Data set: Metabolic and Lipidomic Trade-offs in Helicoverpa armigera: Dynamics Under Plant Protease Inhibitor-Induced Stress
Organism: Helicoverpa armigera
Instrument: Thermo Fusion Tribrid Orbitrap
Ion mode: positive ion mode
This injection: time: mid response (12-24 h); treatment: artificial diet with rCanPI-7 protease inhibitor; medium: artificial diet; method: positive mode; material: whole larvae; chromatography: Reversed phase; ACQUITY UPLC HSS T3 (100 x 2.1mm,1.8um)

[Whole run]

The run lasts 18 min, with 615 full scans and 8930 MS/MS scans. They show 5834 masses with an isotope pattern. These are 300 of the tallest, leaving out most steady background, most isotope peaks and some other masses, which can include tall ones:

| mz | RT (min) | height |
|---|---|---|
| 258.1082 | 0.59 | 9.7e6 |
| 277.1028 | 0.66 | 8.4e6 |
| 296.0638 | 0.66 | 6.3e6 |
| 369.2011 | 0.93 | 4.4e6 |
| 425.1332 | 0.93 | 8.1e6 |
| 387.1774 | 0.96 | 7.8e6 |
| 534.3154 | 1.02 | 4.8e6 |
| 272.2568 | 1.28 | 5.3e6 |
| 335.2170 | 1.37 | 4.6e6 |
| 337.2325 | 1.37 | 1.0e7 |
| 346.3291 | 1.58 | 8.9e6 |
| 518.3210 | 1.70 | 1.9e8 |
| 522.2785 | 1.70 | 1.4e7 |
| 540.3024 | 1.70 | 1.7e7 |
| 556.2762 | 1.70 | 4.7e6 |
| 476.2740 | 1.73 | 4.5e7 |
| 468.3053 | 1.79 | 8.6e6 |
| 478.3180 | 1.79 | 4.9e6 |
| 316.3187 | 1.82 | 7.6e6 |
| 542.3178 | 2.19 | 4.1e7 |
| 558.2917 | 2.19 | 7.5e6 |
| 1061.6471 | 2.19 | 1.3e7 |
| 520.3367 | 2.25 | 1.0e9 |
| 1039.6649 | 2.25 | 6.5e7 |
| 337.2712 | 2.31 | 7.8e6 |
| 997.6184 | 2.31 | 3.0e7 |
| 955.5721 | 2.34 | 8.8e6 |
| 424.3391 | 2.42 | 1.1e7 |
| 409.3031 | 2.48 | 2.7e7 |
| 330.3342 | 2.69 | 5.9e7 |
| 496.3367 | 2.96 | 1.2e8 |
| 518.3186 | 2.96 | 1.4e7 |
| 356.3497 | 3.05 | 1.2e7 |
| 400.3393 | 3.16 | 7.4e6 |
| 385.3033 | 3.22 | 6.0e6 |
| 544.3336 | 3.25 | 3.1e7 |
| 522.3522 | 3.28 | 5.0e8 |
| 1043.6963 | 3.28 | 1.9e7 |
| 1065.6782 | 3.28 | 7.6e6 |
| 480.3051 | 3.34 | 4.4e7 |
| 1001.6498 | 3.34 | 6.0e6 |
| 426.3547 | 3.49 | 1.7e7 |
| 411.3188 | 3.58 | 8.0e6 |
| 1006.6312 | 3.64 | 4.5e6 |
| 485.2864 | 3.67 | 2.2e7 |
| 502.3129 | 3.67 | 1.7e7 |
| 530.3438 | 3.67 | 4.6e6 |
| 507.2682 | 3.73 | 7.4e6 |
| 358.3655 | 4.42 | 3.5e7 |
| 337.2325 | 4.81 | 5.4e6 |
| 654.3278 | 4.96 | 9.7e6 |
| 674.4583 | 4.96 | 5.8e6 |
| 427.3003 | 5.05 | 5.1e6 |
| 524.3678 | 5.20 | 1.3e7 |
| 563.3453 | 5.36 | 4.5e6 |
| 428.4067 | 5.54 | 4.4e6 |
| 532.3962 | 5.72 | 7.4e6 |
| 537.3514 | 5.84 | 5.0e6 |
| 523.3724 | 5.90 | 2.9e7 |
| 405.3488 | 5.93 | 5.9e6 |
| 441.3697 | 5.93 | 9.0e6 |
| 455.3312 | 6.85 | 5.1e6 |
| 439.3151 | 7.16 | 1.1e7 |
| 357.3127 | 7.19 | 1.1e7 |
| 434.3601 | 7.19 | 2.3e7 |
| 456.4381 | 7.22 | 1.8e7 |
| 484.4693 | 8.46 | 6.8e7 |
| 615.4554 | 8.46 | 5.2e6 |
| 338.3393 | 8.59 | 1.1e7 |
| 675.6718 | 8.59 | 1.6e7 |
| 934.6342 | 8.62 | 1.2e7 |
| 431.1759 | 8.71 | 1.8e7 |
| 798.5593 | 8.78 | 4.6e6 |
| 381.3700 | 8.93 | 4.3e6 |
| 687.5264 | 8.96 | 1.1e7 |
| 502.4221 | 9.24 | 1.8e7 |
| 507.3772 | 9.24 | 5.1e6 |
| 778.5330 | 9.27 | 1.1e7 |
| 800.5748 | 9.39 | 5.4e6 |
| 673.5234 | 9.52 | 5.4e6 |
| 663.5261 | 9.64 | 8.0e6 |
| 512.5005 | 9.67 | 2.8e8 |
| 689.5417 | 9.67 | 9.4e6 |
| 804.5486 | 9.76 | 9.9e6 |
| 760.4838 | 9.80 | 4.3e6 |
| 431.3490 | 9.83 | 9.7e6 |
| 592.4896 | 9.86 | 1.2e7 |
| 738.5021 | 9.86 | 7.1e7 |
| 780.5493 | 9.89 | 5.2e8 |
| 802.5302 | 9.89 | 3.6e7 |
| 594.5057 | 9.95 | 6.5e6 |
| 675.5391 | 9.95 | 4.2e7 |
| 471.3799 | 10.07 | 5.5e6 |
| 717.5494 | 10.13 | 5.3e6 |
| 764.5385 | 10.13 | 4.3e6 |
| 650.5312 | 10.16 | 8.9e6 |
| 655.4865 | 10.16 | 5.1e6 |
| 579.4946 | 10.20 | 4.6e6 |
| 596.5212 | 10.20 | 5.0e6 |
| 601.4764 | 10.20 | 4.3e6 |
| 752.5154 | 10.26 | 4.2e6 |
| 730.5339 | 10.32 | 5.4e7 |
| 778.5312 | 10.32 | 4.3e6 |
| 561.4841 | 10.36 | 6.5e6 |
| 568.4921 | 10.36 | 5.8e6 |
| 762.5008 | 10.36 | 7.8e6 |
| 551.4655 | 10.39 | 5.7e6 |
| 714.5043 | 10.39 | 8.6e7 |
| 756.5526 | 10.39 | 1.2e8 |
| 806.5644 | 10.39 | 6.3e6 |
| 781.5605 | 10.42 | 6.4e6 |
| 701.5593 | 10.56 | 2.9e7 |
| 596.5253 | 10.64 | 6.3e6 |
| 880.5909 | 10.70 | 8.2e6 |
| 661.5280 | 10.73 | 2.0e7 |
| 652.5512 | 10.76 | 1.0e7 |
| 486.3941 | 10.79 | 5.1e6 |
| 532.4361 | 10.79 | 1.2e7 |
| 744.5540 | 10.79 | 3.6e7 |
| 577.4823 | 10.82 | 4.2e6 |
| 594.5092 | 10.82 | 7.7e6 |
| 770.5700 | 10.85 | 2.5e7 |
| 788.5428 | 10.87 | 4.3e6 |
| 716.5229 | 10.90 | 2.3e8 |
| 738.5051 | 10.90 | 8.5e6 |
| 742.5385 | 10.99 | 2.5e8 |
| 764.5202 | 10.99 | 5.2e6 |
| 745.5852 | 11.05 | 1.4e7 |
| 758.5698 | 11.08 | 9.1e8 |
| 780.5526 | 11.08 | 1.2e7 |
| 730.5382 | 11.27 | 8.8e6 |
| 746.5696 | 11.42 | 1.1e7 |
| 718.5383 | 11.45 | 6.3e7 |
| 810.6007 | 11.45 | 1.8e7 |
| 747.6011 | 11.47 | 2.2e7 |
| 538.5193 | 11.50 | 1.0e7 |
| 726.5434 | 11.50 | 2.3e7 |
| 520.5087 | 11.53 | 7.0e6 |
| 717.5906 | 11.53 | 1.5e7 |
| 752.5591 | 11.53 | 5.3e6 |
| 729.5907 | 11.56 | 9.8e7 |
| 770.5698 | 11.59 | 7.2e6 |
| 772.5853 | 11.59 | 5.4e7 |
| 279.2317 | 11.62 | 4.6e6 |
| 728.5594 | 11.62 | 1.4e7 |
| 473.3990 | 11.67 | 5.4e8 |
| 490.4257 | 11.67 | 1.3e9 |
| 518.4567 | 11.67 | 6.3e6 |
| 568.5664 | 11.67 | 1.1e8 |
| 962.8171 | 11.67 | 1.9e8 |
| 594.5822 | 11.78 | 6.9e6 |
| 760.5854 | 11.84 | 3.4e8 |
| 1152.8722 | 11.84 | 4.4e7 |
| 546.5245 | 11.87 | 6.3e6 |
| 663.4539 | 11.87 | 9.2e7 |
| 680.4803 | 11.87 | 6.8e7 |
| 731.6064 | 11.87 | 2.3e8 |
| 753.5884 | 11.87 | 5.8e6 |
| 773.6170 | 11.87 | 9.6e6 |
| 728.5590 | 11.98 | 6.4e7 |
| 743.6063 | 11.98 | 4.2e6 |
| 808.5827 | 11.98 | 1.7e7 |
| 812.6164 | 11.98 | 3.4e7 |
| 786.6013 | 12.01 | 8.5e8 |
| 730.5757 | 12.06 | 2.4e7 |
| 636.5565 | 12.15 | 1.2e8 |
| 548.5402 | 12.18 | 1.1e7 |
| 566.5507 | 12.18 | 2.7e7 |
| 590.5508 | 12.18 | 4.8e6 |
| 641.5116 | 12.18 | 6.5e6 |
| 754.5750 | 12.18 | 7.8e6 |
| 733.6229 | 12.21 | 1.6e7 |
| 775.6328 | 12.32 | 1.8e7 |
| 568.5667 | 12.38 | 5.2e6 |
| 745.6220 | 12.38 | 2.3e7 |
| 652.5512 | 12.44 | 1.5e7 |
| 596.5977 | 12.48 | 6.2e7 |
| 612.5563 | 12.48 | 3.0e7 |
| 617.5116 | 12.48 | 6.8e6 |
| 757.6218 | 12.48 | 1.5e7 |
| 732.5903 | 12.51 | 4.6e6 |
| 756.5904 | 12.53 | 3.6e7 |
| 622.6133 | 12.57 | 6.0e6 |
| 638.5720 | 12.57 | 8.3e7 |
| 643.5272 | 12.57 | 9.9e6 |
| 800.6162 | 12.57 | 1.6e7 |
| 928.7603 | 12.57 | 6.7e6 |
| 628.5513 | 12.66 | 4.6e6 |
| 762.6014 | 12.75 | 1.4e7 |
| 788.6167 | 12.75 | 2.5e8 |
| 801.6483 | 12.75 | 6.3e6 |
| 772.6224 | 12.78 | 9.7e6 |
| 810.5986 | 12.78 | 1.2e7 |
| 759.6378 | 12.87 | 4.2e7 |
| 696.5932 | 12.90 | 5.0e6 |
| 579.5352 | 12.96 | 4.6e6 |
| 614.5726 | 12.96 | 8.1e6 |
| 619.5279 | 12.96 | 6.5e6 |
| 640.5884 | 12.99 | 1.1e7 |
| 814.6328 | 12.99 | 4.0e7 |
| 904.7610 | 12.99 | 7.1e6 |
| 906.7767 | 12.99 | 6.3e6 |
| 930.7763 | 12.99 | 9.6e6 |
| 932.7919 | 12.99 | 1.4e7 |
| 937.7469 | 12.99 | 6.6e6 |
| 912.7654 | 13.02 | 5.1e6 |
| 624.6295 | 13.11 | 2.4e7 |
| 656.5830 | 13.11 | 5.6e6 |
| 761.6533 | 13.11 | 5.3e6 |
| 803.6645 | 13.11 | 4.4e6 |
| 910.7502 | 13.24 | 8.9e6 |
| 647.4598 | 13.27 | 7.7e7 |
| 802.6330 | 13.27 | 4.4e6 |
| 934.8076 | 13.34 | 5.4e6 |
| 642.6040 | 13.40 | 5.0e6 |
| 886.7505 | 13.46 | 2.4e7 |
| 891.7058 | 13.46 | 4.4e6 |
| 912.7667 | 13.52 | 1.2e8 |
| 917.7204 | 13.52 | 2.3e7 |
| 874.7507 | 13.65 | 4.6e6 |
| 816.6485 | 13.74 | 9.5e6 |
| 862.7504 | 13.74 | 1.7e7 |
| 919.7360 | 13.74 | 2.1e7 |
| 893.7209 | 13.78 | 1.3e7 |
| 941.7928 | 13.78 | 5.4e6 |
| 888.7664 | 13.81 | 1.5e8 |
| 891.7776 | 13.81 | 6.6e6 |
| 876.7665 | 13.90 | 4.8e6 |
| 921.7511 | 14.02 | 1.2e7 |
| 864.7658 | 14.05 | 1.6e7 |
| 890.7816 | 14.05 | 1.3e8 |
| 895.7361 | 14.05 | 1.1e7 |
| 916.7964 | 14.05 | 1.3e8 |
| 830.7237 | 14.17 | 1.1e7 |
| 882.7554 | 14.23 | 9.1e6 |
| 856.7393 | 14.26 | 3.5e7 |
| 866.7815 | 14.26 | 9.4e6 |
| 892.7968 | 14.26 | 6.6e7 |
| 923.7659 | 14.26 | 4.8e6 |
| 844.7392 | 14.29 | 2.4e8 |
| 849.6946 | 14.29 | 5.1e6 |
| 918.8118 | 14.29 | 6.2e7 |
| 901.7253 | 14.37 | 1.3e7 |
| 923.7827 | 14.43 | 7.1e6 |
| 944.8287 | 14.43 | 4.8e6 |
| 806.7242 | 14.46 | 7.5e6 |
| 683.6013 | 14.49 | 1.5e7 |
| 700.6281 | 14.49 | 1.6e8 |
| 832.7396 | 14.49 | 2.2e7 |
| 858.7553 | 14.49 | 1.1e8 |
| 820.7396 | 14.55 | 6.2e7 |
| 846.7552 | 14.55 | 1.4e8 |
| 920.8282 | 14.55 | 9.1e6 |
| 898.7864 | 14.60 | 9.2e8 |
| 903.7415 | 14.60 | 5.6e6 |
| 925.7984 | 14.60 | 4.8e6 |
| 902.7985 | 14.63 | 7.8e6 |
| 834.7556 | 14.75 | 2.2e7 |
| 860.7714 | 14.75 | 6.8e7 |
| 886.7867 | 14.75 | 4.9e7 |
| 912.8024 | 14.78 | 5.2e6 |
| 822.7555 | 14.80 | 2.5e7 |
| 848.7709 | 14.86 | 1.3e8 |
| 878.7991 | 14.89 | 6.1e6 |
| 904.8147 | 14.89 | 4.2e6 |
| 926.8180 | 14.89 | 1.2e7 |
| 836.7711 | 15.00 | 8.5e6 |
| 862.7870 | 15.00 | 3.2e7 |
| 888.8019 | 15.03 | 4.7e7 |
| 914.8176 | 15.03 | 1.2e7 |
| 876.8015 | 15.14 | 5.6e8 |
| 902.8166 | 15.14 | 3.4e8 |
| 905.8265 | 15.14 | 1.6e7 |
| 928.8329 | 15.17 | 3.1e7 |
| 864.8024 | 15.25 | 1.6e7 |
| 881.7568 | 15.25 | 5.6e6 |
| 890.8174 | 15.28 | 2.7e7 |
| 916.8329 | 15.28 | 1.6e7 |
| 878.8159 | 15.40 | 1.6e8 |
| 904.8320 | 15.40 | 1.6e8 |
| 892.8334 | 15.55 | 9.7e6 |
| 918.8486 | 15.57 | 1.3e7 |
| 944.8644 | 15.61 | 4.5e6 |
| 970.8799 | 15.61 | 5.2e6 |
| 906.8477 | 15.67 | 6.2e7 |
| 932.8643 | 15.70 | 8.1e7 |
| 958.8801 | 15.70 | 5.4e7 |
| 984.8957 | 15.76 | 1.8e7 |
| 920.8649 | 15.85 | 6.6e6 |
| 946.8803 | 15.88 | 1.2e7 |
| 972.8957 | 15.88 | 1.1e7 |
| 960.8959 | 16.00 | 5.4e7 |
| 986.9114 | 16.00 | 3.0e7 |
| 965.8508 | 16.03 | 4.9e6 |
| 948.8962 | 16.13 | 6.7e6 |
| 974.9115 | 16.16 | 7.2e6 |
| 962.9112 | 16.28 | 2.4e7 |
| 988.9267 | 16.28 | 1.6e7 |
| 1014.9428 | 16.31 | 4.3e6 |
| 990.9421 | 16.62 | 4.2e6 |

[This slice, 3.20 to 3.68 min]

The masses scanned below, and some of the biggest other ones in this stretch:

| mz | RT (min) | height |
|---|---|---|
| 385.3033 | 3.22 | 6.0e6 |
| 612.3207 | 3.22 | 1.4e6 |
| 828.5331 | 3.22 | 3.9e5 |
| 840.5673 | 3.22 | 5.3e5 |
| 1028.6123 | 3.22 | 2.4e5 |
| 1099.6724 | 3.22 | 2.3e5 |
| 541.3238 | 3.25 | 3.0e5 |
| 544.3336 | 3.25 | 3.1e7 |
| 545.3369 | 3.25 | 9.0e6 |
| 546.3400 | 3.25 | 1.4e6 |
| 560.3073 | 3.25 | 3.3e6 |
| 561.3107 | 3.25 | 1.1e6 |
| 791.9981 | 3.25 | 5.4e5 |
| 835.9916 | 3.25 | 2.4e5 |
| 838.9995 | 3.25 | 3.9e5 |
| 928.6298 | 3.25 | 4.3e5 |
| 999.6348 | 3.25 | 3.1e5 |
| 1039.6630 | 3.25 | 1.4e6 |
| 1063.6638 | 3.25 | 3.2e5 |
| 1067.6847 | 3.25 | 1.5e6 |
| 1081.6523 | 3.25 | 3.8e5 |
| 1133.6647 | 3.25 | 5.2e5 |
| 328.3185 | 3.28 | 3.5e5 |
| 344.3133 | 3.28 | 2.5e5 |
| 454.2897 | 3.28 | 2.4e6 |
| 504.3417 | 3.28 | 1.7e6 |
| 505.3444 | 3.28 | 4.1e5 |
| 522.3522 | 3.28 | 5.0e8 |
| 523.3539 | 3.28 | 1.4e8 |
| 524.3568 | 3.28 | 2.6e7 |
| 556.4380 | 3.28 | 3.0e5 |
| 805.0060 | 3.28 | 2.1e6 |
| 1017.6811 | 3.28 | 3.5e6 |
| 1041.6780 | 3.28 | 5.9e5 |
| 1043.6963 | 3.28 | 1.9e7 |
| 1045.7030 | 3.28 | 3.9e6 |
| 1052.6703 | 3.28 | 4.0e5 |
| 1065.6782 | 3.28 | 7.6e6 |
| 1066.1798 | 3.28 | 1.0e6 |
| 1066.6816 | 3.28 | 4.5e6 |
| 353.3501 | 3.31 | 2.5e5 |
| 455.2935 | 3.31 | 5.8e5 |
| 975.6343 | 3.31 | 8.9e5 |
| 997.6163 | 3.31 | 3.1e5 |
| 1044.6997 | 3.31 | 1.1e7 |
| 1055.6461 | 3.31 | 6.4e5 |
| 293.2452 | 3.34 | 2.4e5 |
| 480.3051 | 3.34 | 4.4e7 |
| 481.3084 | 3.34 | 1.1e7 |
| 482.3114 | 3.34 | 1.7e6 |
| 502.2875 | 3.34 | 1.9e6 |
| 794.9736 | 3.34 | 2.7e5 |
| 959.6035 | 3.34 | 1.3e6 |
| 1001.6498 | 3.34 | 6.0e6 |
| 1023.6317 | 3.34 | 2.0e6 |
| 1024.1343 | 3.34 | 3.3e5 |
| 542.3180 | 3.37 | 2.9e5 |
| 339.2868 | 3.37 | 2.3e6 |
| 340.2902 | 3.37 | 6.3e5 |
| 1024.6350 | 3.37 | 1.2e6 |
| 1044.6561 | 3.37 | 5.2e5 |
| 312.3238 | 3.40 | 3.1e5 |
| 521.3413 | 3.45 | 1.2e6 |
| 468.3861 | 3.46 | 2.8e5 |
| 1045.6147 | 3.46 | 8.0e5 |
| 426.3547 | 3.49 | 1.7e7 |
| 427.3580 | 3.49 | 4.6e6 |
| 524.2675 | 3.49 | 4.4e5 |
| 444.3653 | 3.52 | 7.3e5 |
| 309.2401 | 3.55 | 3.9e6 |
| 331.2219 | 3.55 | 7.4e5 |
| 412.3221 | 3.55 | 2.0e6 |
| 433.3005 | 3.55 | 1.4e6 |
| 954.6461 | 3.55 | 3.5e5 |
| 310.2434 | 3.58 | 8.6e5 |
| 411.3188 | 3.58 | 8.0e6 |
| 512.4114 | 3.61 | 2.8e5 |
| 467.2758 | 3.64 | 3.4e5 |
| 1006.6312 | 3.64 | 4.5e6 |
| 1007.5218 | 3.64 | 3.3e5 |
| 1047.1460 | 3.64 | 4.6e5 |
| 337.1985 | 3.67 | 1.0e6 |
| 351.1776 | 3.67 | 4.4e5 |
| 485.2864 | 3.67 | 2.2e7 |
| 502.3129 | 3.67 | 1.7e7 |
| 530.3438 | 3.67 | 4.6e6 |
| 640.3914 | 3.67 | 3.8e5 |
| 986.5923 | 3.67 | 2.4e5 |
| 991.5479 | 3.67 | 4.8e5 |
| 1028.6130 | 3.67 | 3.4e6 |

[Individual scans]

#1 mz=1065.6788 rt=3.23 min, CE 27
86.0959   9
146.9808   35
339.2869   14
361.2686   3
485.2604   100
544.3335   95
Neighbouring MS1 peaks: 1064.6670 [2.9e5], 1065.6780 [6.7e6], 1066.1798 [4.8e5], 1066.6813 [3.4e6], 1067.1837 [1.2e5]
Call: Composition C52H104N2NaO14P2+; not identified further. Class: Glycerophospholipids.
Assigned peaks: 146.9808 = C2H5NaO4P+; 86.0959 = C5H12N+

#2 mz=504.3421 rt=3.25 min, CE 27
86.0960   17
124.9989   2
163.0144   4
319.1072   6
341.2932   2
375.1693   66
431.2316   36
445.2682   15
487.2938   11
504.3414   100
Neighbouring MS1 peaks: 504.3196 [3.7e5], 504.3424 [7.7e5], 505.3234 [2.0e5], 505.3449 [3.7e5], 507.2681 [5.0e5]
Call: Composition C26H51NO6P+; not identified further. Another ion of the same compound would help confirm this.

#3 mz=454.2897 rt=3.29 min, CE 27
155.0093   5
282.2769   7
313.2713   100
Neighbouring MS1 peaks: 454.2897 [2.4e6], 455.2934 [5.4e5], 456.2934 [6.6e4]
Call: C21H44NO7P, seen as [M+H]+: LPE 16:0. Branching and the place of the chain on the backbone are not determined. Class: lysophosphatidylethanolamine.
Assigned peaks: 313.2713 = C19H37O3+; 282.2769 = C18H36NO+; 155.0093 = C3H8O5P+

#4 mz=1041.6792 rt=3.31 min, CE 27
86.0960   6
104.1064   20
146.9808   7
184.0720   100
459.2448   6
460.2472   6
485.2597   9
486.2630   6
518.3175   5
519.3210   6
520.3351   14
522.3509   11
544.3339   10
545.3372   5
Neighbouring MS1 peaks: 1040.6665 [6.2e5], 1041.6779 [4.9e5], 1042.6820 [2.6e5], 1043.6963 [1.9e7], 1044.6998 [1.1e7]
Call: Fragments with one fitting formula: 104.1064 C5H14NO+, 86.0960 C5H12N+. Often a marker: 104.1064 (choline); isomers are possible. No confident formula. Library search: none.

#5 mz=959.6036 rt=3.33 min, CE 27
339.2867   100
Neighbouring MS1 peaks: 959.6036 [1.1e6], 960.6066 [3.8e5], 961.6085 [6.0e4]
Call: Tentative composition C46H93N2O14P2+. Class: Glycerophospholipids.
Assigned peaks: 339.2867 = C21H39O3+

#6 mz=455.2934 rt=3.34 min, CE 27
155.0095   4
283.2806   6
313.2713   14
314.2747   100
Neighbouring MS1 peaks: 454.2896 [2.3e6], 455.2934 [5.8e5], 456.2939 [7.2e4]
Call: Composition C21H45NO7P+; not identified further. What was isolated is the M+1 isotope of that ion.

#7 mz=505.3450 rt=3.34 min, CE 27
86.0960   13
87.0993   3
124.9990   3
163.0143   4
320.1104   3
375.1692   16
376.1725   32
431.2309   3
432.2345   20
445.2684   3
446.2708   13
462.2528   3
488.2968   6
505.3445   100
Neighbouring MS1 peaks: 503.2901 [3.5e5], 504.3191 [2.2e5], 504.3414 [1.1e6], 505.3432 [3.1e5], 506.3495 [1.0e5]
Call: Losses from the precursor: C3H9N to 446.2708. Fragments with one fitting formula: 86.0960 C5H12N+. Often a marker: 86.0960 (leucine or isoleucine immonium); isomers are possible. No confident formula. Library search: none.

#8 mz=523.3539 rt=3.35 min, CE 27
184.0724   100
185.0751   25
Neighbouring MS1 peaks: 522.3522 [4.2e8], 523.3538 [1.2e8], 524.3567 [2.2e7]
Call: Composition C26H53NO7P+; not identified further. Class: Glycerophospholipids. What was isolated is the M+1 isotope of that ion.

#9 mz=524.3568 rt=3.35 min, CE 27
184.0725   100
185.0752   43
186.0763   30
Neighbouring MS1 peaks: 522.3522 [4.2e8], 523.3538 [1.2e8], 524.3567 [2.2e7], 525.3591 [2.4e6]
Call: Tentative composition C26H53NO7P+. What was isolated is the M+2 isotope of that ion.

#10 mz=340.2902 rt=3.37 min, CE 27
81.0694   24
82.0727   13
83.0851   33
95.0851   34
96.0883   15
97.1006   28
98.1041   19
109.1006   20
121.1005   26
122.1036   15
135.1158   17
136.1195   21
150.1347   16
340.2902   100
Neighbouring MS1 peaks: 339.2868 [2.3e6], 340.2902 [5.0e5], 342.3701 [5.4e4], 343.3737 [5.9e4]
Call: Fragments with one fitting formula: 135.1158 C10H15+, 121.1005 C9H13+, 109.1006 C8H13+, 97.1006 C7H13+, 95.0851 C7H11+, 83.0851 C6H11+, 81.0694 C6H9+. No confident formula. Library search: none.

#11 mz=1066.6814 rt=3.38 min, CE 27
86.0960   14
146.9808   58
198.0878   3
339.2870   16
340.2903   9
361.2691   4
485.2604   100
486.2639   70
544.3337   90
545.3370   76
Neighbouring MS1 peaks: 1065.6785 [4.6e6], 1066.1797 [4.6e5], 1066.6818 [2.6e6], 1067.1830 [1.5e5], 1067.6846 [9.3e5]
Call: Composition C52H104N2NaO14P2+; not identified further. What was isolated is the M+1 isotope of that ion.

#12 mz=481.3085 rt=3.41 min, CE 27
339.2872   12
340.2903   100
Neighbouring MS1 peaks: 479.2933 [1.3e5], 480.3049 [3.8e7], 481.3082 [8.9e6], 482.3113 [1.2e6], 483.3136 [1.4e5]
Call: Composition C23H47NO7P+; not identified further. What was isolated is the M+1 isotope of that ion.

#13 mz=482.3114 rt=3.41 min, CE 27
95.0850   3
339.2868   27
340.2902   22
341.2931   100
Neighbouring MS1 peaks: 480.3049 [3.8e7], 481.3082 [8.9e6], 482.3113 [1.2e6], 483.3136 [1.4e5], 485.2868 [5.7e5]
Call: Tentative composition C23H47NO7P+. What was isolated is the M+2 isotope of that ion.

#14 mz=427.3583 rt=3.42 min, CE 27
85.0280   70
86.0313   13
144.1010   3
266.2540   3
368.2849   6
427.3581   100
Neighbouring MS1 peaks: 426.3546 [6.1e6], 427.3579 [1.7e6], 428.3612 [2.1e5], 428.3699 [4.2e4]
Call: Tentative composition C25H48NO4+. What was isolated is the M+1 isotope of that ion.

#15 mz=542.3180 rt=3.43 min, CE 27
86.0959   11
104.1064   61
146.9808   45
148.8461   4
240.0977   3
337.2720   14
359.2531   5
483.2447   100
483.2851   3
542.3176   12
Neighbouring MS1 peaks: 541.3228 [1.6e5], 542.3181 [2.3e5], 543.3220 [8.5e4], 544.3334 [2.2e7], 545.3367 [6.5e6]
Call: Likely formula C26H50NO7P ([M+Na]+, ion C26H50NNaO7P+). Class: Glycerophospholipids.
Assigned peaks: 542.3176 = precursor; 483.2447 = C23H41NaO7P+ loss of C3H9N; 146.9808 = C2H5NaO4P+; 104.1064 = C5H14NO+; 86.0959 = C5H12N+

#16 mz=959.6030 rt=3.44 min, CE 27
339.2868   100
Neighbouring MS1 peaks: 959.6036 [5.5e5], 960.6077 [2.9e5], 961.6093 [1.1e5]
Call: Tentative composition C46H93N2O14P2+. Class: Glycerophospholipids.
Assigned peaks: 339.2868 = C21H39O3+

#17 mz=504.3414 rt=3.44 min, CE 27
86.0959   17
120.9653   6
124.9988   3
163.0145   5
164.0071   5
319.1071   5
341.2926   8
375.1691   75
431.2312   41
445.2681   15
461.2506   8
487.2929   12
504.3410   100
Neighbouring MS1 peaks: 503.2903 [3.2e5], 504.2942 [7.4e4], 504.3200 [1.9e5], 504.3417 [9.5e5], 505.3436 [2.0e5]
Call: Composition C26H51NO6P+; not identified further. Another ion of the same compound would help confirm this.

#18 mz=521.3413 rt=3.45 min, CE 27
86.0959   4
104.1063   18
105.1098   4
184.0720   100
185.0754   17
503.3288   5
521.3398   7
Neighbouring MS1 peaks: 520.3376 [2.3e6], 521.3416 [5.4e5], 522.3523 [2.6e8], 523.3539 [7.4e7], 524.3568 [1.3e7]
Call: Tentatively the lipid LPC 18:2 (C26H50NO7P, [M+H]+). What was isolated is the M+1 isotope of that ion.

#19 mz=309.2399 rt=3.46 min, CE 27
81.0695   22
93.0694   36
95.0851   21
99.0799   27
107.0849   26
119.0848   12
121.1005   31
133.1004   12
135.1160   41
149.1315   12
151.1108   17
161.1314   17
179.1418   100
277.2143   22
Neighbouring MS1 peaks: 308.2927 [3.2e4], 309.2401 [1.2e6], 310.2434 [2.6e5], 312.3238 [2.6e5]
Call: Probably FA 18:3;O methyl ester, C19H32O3, as [M+H]+.
Assigned peaks: 277.2143 = C18H29O2+ loss of CH4O; 179.1418 = C12H19O+; 161.1314 = C12H17+; 151.1108 = C10H15O+; 149.1315 = C11H17+; 135.1160 = C10H15+; 133.1004 = C10H13+; 121.1005 = C9H13+; 119.0848 = C9H11+; 107.0849 = C8H11+; 99.0799 = C6H11O+; 95.0851 = C7H11+; 93.0694 = C7H9+; 81.0695 = C6H9+

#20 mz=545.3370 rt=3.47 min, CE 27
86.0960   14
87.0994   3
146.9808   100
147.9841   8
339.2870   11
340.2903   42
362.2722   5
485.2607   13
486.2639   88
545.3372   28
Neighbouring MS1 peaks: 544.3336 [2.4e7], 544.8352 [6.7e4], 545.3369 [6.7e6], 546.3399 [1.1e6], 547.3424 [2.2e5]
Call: Probably LPC 18:1, C26H52NO7P, as [M+Na]+. What was isolated is the M+1 isotope of that ion.

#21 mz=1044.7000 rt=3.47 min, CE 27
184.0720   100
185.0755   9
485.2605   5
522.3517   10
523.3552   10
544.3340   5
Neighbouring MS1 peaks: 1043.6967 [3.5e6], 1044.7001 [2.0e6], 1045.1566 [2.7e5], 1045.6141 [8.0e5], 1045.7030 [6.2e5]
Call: Composition C52H105N2O14P2+; not identified further. What was isolated is the M+1 isotope of that ion.

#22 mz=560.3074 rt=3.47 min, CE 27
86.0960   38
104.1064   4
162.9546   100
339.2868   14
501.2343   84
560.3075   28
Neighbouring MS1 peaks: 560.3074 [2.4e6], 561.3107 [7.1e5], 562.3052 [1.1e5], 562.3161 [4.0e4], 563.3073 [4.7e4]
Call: Probably LPC 18:1, C26H52NO7P, as [M+K]+.
Assigned peaks: 560.3075 = precursor; 501.2343 = C23H43KO7P+ loss of C3H9N; 339.2868 = C21H39O3+; 162.9546 = C2H5KO4P+; 86.0960 = C5H12N+

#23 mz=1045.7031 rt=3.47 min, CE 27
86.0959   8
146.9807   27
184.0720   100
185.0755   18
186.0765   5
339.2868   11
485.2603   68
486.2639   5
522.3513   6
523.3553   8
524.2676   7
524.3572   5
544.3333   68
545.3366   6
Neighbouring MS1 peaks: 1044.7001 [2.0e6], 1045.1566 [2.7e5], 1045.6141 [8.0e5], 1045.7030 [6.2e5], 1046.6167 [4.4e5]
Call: Tentative composition C52H105N2O14P2+. What was isolated is the M+2 isotope of that ion. The spectrum may be mixed.

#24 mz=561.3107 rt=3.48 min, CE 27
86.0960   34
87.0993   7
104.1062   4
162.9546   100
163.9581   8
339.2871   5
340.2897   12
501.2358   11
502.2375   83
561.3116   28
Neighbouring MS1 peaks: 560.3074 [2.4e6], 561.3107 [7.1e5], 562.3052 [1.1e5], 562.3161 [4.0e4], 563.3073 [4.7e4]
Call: Losses from the precursor: C3H9N to 502.2375. Fragments with one fitting formula: 86.0960 C5H12N+. Often a marker: 86.0960 (leucine or isoleucine immonium); isomers are possible. No confident formula. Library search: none.

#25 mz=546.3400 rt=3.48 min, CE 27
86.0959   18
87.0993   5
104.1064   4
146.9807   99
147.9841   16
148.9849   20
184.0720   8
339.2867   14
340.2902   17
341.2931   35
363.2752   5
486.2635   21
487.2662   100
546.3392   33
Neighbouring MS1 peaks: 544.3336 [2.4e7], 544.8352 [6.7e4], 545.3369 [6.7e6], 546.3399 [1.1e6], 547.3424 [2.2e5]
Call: Losses from the precursor: C3H9N to 487.2662. Fragments with one fitting formula: 86.0959 C5H12N+. No confident formula. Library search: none.

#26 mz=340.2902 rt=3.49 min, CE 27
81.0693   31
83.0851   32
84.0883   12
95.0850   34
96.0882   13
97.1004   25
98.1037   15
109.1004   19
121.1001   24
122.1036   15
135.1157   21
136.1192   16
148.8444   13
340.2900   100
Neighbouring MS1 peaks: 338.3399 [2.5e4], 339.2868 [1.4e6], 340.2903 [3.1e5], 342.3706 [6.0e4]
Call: Probably MG 18:1, C21H40O4, as [M+H-H2O]+. What was isolated is the M+1 isotope of that ion.

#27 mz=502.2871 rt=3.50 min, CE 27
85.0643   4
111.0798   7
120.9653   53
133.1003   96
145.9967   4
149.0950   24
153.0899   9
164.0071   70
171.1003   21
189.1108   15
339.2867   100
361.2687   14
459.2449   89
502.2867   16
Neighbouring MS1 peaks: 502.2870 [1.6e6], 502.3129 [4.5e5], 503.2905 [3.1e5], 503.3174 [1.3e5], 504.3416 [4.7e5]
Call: Likely formula C23H46NO7P ([M+Na]+, ion C23H46NNaO7P+). Class: Glycerophospholipids.
Assigned peaks: 502.2867 = precursor; 459.2449 = C21H41NaO7P+ loss of C2H5N; 361.2687 = C21H38NaO3+; 189.1108 = C9H17O4+; 171.1003 = C9H15O3+; 164.0071 = C2H8NNaO4P+; 153.0899 = C9H13O2+; 149.0950 = C10H13O+; 145.9967 = C2H6NNaO3P+; 133.1003 = C10H13+; 111.0798 = C7H11O+; 85.0643 = C5H9O+

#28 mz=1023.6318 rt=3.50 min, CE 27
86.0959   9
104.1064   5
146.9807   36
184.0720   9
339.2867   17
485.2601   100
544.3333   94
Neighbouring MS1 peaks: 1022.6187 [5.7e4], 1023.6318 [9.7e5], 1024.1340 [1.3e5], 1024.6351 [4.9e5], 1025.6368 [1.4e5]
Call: Fragments with one fitting formula: 104.1064 C5H14NO+, 86.0959 C5H12N+. No confident formula. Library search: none.

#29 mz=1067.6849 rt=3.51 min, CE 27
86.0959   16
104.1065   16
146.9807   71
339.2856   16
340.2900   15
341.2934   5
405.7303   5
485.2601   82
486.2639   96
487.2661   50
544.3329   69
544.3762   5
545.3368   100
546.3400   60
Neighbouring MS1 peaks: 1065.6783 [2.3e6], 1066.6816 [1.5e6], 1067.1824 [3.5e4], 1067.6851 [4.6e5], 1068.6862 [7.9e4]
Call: Tentative composition C52H104N2NaO14P2+. What was isolated is the M+2 isotope of that ion.

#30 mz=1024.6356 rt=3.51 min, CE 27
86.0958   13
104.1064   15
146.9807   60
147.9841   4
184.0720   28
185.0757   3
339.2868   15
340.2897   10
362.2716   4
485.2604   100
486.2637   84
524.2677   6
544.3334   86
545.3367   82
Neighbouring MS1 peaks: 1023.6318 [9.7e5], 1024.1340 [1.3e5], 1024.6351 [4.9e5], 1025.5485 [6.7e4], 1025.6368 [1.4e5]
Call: Fragments with one fitting formula: 104.1064 C5H14NO+, 86.0958 C5H12N+. No confident formula. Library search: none.

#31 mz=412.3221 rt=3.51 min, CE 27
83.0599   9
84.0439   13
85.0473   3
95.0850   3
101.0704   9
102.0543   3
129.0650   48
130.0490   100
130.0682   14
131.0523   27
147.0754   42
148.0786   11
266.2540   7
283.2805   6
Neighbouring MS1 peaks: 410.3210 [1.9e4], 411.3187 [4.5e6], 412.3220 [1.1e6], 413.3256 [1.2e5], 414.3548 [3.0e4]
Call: Fragments with one fitting formula: 130.0490 C5H8NO3+, 101.0704 C4H9N2O+, 84.0439 C4H6NO+, 83.0599 C4H7N2+. No confident formula. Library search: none.

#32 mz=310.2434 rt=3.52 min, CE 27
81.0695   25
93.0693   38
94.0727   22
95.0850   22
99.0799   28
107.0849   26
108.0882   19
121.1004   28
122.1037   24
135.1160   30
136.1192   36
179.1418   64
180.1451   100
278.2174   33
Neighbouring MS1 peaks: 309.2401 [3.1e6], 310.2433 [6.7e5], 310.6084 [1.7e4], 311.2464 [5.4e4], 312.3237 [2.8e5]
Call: Tentative composition C19H33O3+. What was isolated is the M+1 isotope of that ion.

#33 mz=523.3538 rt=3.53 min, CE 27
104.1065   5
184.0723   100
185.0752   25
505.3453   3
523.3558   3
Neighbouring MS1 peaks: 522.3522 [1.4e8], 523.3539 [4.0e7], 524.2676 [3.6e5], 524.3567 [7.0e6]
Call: Composition C26H53NO7P+; not identified further. Class: Glycerophospholipids. What was isolated is the M+1 isotope of that ion.

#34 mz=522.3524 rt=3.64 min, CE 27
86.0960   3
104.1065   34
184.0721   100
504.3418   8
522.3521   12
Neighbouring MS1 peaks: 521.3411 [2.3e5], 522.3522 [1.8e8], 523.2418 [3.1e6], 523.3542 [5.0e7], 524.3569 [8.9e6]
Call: Elutes with scan 22, and the two masses fit one molecule, C26H52NO7P, as [M+K]+ there and [M+H]+ here. Fragments are those of a lysophosphatidylcholine. Mass fits LPC 18:1, C26H52NO7P, as [M+H]+.
Assigned peaks: 522.3521 = precursor; 504.3418 = C26H51NO6P+ loss of H2O; 184.0721 = C5H15NO4P+; 104.1065 = C5H14NO+

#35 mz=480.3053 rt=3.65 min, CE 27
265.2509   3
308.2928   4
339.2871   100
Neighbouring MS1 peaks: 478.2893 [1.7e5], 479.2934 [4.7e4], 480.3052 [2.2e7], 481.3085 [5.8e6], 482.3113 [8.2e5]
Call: Appears at about the same time as scan 27, and the two masses fit one molecule, C23H46NO7P, as [M+Na]+ there and [M+H]+ here. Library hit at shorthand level: LPE 18:1 | C23H46NO7P | [M+H]+. Compound class: lysophosphatidylethanolamine.
Assigned peaks: 339.2871 = C21H39O3+; 308.2928 = C20H38NO+; 265.2509 = C18H33O+

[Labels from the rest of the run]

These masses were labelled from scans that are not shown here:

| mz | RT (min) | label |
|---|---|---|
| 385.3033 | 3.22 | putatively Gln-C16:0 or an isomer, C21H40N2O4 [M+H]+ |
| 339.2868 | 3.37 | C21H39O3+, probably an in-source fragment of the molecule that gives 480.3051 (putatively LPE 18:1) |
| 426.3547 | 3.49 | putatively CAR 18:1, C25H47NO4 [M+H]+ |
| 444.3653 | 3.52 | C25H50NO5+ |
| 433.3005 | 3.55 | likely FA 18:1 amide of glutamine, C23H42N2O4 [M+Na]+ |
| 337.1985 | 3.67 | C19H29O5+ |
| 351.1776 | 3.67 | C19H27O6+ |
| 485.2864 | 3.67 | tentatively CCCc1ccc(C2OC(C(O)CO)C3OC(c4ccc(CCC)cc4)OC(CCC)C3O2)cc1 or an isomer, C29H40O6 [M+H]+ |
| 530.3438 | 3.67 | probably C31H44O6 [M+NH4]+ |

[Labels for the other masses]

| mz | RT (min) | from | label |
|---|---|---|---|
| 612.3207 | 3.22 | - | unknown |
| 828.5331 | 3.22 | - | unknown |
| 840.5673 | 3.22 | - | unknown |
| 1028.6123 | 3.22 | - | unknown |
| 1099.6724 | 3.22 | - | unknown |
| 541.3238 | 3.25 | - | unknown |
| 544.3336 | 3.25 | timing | probably [M+Na]+ of the molecule that gives 522.3522 (LPC 18:1) |
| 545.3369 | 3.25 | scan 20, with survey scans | probably an isotope peak of 544.3336 |
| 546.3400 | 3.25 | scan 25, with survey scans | probably an isotope peak of 544.3336 |
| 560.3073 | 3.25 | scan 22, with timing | probably [M+K]+ of the molecule that gives 522.3522 (LPC 18:1) |
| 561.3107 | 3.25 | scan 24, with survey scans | probably an isotope peak of 560.3073 |
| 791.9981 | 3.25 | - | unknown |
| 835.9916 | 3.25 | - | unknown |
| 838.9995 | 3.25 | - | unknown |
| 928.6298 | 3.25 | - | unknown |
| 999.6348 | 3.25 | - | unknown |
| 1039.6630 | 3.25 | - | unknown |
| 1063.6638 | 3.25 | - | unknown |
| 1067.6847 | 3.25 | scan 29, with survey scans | probably an isotope peak of 1065.6782 |
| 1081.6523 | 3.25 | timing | probably [2M+K]+ of the molecule that gives 522.3522 (LPC 18:1) |
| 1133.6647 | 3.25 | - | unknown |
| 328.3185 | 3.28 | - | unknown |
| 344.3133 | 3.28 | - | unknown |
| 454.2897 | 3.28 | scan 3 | putatively LPE 16:0, C21H44NO7P [M+H]+ |
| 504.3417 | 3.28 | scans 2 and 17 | probably C26H51NO6P+ |
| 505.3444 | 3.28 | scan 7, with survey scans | probably an isotope peak of 504.3417 |
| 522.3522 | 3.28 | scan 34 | LPC 18:1, C26H52NO7P [M+H]+ |
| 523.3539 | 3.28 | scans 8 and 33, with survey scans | probably an isotope peak of 522.3522 |
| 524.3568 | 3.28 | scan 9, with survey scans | probably an isotope peak of 522.3522 |
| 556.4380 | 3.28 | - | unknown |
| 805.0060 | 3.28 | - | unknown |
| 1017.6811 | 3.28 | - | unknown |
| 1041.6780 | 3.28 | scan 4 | unknown |
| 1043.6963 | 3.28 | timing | probably [2M+H]+ of the molecule that gives 522.3522 (LPC 18:1) |
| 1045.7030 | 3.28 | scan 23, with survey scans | probably an isotope peak of 1043.6963 |
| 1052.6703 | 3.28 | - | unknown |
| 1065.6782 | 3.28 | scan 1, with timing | probably [2M+Na]+ of the molecule that gives 522.3522 (LPC 18:1) |
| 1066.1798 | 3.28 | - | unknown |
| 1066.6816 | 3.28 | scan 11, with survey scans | probably an isotope peak of 1065.6782 |
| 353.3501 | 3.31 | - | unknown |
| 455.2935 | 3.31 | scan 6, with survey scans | probably an isotope peak of 454.2897 |
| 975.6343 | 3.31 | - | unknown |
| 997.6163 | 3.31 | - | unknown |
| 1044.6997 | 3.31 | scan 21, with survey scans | probably an isotope peak of 1043.6963 |
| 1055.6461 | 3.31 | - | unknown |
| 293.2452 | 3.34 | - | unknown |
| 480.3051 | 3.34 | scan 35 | putatively LPE 18:1, C23H46NO7P [M+H]+ |
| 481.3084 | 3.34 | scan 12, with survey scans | probably an isotope peak of 480.3051 |
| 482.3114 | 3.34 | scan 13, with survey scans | probably an isotope peak of 480.3051 |
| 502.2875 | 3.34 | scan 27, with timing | probably [M+Na]+ of the molecule that gives 480.3051 (putatively LPE 18:1) |
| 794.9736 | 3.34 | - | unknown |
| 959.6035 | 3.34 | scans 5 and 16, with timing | probably [2M+H]+ of the molecule that gives 480.3051 (putatively LPE 18:1) |
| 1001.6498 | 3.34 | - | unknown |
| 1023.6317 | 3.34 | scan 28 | unknown |
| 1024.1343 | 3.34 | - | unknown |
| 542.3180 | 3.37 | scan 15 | probably C26H50NO7P [M+Na]+ |
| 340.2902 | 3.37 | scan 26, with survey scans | probably an isotope peak of 339.2868 |
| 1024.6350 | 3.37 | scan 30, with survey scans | probably an isotope peak of 1023.6317 |
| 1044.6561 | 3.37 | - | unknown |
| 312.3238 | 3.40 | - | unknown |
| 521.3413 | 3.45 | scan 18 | perhaps an isotope peak of C26H51NO7P+ |
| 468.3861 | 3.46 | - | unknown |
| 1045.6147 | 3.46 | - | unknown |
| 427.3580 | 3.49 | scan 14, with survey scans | probably an isotope peak of 426.3547 |
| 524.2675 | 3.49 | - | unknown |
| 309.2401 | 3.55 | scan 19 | likely FA 18:3;O methyl ester, C19H32O3 [M+H]+ |
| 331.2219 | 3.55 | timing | probably [M+Na]+ of the molecule that gives 309.2401 (likely FA 18:3;O methyl ester) |
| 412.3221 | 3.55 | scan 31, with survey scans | probably an isotope peak of 411.3188 |
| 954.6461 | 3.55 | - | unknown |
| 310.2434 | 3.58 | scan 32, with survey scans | probably an isotope peak of 309.2401 |
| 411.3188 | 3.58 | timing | probably [M+H]+ of the molecule that gives 433.3005 (likely FA 18:1 amide of glutamine) |
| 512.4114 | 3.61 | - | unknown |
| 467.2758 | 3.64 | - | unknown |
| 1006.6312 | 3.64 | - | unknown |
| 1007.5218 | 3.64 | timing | probably [2M+K]+ of the molecule that gives 485.2864 (C29H40O6) |
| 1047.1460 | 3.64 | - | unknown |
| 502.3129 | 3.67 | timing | probably [M+NH4]+ of the molecule that gives 485.2864 (C29H40O6) |
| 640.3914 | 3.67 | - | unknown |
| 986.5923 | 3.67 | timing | probably [2M+NH4]+ of the molecule that gives 485.2864 (C29H40O6) |
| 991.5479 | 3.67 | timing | probably [2M+Na]+ of the molecule that gives 485.2864 (C29H40O6) |
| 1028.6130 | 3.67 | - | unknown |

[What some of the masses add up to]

- At 3.28 min, 6 masses probably come from one molecule, LPC 18:1 (C26H52NO7P): 522.3522 [M+H]+, 544.3336 [M+Na]+, 560.3073 [M+K]+, 1043.6963 [2M+H]+, 1065.6782 [2M+Na]+ and 1081.6523 [2M+K]+.
- At 3.34 min, 4 masses probably come from one molecule, putatively LPE 18:1 (C23H46NO7P): 480.3051 [M+H]+, 502.2875 [M+Na]+, 959.6035 [2M+H]+ and 339.2868 fragment.
- At 3.55 min, 2 masses probably come from one molecule, likely FA 18:3;O methyl ester (C19H32O3): 309.2401 [M+H]+ and 331.2219 [M+Na]+.
- At 3.55 min, 2 masses probably come from one molecule, likely FA 18:1 amide of glutamine (C23H42N2O4): 433.3005 [M+Na]+ and 411.3188 [M+H]+.
- At 3.67 min, 5 masses probably come from one molecule, tentatively CCCc1ccc(C2OC(C(O)CO)C3OC(c4ccc(CCC)cc4)OC(CCC)C3O2)cc1 or an isomer (C29H40O6): 485.2864 [M+H]+, 502.3129 [M+NH4]+, 991.5479 [2M+Na]+, 986.5923 [2M+NH4]+ and 1007.5218 [2M+K]+.